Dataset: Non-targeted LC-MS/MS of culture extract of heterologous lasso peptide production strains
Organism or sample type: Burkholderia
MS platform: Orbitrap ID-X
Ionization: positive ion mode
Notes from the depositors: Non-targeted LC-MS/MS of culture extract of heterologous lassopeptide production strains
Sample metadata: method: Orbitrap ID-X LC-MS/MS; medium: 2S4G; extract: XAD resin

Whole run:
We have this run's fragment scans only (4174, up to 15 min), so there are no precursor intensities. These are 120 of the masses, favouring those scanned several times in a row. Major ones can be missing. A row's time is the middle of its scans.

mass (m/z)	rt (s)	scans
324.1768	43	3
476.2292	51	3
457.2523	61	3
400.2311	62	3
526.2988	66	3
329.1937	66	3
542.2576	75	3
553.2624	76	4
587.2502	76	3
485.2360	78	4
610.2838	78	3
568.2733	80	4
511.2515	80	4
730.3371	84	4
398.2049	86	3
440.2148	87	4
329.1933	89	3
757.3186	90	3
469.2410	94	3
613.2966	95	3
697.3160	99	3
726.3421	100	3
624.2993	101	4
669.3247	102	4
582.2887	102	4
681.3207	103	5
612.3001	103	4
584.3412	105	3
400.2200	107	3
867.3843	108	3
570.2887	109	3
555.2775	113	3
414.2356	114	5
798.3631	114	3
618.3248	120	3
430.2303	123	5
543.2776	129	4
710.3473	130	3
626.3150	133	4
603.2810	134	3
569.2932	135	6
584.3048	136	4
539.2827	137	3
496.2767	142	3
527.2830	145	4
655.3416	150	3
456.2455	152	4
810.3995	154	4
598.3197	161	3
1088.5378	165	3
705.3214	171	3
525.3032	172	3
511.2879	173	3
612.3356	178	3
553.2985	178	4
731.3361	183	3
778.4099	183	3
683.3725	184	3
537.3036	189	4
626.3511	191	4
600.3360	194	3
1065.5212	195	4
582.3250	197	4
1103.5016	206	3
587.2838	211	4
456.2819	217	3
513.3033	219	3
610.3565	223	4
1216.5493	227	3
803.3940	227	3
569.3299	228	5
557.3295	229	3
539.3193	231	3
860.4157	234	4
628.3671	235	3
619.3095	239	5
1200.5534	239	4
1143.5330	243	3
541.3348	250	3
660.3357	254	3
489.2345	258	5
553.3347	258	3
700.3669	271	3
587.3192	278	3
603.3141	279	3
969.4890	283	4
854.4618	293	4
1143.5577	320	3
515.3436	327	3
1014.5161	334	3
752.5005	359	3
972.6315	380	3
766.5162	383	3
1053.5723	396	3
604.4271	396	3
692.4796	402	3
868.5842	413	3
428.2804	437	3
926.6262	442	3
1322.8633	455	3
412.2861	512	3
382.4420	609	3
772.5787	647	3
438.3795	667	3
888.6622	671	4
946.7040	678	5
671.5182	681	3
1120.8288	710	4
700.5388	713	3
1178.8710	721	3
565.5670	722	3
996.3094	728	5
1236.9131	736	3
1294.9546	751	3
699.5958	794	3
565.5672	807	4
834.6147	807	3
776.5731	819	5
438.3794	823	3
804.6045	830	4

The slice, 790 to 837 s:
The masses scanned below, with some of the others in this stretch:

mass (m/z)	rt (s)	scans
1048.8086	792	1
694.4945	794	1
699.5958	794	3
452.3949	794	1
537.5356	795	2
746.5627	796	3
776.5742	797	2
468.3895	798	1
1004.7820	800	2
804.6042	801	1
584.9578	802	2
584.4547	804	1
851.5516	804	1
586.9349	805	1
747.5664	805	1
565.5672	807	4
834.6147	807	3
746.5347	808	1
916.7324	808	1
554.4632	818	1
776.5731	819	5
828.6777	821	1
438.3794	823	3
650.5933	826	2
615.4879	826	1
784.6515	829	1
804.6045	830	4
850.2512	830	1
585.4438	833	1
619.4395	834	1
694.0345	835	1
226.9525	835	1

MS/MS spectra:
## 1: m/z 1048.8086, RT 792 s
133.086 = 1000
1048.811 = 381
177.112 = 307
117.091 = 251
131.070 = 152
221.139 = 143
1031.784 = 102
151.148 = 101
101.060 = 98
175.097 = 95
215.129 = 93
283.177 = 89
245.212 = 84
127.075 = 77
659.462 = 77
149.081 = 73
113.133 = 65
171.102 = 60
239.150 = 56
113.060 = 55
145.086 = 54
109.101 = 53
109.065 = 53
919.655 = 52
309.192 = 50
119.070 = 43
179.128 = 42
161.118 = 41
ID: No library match. Formula: undetermined. Mass differences fit NH3 to 1031.784. Fragments with one fitting formula: 171.102 C9H15O3+, 151.148 C11H19+, 149.081 C6H13O4+, 145.086 C7H13O3+, 133.086 C6H13O3+, 131.070 C6H11O3+, 117.091 C6H13O2+, 113.133 C8H17+, 113.060 C6H9O2+, 109.101 C8H13+, 109.065 C7H9O+, 101.060 C5H9O2+. Possible markers: 133.086 (polyethylene glycol unit).

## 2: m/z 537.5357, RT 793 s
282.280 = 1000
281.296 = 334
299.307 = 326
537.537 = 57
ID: [M+H]+ of C34H68N2O2; probably N-[2-(hexadecanoylamino)ethyl]hexadecanamide, CCCCCCCCCCCCCCCC(=O)NCCNC(=O)CCCCCCCCCCCCCCC or a near isomer. Class: Fatty Acyls.
Peaks: 281.296 C18H37N2+; 282.280 C18H36NO+; 299.307 C18H39N2O+; 537.537 C34H69N2O2+ precursor

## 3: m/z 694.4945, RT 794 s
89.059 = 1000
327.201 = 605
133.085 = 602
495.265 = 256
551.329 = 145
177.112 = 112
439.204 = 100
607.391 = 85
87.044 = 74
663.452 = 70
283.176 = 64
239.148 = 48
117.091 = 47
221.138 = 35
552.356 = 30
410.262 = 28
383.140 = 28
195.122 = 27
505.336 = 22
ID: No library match. Formula: undetermined. Fragments with one fitting formula: 89.059 C4H9O2+, 87.044 C4H7O2+. Possible markers: 89.059 (polyethylene glycol unit).

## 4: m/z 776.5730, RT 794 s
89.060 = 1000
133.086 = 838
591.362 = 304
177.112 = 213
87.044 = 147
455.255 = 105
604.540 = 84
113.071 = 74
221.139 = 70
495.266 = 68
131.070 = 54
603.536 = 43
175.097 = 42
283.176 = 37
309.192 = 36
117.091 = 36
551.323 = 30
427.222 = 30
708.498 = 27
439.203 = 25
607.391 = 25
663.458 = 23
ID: Ion formula probably C38H82NO14+. Class: Organooxygen compounds.
Peaks: 87.044 C4H7O2+; 89.060 C4H9O2+; 131.070 C6H11O3+; 133.086 C6H13O3+; 175.097 C8H15O4+; 177.112 C8H17O4+; 221.139 C10H21O5+
Candidates for C38H78O14 [M+NH4]+, with the chance of each: 42% CCCCCCCCCCCCOCCOCCOCCOCCOCCOCCOCCOCCOCCOCCOCCOCCOCCO; 58% something else

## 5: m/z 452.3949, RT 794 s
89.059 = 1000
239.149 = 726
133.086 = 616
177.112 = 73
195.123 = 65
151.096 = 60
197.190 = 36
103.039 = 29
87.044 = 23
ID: [M+NH4]+ of C24H50O6; probably CCCCCCCCCCCCCCOCCOCCOCCOCCOCCO or a near isomer. Class: Organooxygen compounds.
Peaks: 151.096 C6H15O4+; 195.123 C8H19O5+; 239.149 C10H23O6+

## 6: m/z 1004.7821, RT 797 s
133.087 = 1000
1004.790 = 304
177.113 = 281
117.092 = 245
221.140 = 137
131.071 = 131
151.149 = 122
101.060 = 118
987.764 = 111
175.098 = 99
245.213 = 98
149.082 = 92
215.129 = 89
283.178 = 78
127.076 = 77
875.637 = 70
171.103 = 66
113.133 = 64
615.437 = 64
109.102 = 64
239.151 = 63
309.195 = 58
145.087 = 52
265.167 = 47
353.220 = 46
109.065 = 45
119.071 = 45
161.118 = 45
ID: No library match. Formula: undetermined. Fragments with one fitting formula: 133.087 C6H13O3+, 131.071 C6H11O3+, 117.092 C6H13O2+, 113.133 C8H17+, 109.102 C8H13+, 101.060 C5H9O2+. Possible markers: 133.087 (polyethylene glycol unit).

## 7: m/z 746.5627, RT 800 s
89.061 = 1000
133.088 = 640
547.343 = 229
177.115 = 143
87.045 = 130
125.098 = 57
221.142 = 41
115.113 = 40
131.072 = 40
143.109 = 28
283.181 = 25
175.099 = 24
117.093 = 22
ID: Ion formula probably C37H80NO13+.

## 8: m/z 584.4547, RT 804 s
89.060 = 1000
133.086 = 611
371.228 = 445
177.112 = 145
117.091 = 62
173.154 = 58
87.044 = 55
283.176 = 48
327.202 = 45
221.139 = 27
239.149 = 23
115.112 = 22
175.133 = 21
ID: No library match. Formula: undetermined. Fragments with one fitting formula: 173.154 C10H21O2+, 133.086 C6H13O3+, 117.091 C6H13O2+, 89.060 C4H9O2+, 87.044 C4H7O2+. Possible markers: 133.086 (polyethylene glycol unit), 89.060 (polyethylene glycol unit).

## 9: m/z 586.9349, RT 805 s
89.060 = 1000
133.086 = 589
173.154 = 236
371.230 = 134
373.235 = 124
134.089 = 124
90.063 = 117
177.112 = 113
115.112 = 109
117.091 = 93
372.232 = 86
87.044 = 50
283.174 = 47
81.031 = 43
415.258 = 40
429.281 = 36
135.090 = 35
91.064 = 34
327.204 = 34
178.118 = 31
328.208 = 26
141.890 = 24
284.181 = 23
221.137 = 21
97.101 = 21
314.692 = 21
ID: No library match. Formula: undetermined. Fragments with one fitting formula: 173.154 C10H21O2+, 133.086 C6H13O3+, 117.091 C6H13O2+, 115.112 C7H15O+, 89.060 C4H9O2+. Possible markers: 133.086 (polyethylene glycol unit), 89.060 (polyethylene glycol unit).

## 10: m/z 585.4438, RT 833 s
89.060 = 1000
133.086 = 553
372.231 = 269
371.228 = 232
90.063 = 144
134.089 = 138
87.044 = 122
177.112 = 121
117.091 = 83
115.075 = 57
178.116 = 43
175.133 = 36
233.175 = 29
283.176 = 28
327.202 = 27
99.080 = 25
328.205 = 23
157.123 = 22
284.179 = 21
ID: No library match. Formula: undetermined. Fragments with one fitting formula: 133.086 C6H13O3+, 117.091 C6H13O2+, 115.075 C6H11O2+, 89.060 C4H9O2+, 87.044 C4H7O2+. Possible markers: 133.086 (polyethylene glycol unit), 89.060 (polyethylene glycol unit).

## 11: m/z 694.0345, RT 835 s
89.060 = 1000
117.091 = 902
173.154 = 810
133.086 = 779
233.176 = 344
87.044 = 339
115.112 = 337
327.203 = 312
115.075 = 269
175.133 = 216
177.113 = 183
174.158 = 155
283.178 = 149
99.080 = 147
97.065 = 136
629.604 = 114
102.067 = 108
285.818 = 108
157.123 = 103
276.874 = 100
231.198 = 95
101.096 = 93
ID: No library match. Formula: undetermined. Fragments with one fitting formula: 173.154 C10H21O2+, 157.123 C9H17O2+, 133.086 C6H13O3+, 117.091 C6H13O2+, 115.112 C7H15O+, 115.075 C6H11O2+, 101.096 C6H13O+, 99.080 C6H11O+, 97.065 C6H9O+, 89.060 C4H9O2+, 87.044 C4H7O2+. Possible markers: 133.086 (polyethylene glycol unit), 89.060 (polyethylene glycol unit).

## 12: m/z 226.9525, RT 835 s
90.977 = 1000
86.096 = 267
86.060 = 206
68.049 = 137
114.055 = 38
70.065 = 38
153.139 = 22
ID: Reads as salt cluster ion.

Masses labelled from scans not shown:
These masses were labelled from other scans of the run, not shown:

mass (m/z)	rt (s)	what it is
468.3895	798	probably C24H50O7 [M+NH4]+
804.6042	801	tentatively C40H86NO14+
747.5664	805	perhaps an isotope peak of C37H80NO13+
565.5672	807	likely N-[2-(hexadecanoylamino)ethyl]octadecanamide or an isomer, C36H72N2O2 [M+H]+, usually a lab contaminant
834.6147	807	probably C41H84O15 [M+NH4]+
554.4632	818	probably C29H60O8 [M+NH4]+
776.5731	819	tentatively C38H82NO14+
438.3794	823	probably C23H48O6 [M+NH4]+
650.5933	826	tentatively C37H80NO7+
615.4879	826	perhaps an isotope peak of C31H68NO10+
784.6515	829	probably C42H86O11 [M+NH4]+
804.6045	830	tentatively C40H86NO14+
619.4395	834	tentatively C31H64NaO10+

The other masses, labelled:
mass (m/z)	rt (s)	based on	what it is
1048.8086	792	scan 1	no label
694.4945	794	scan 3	no label
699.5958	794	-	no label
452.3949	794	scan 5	likely CCCCCCCCCCCCCCOCCOCCOCCOCCOCCO or an isomer, C24H50O6 [M+NH4]+, usually a lab contaminant
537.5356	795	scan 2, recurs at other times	likely N-[2-(hexadecanoylamino)ethyl]hexadecanamide or an isomer, C34H68N2O2 [M+H]+, usually a lab contaminant (perhaps background, or a peak's tail)
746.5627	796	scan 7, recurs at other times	tentatively C37H80NO13+ (perhaps background, or a peak's tail)
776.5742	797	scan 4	tentatively C38H82NO14+
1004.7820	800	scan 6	no label
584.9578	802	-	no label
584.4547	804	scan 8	no label
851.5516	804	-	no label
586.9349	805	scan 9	no label
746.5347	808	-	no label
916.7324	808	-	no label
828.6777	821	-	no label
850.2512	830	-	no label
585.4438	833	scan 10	no label
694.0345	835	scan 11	no label
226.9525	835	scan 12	probably a salt cluster ion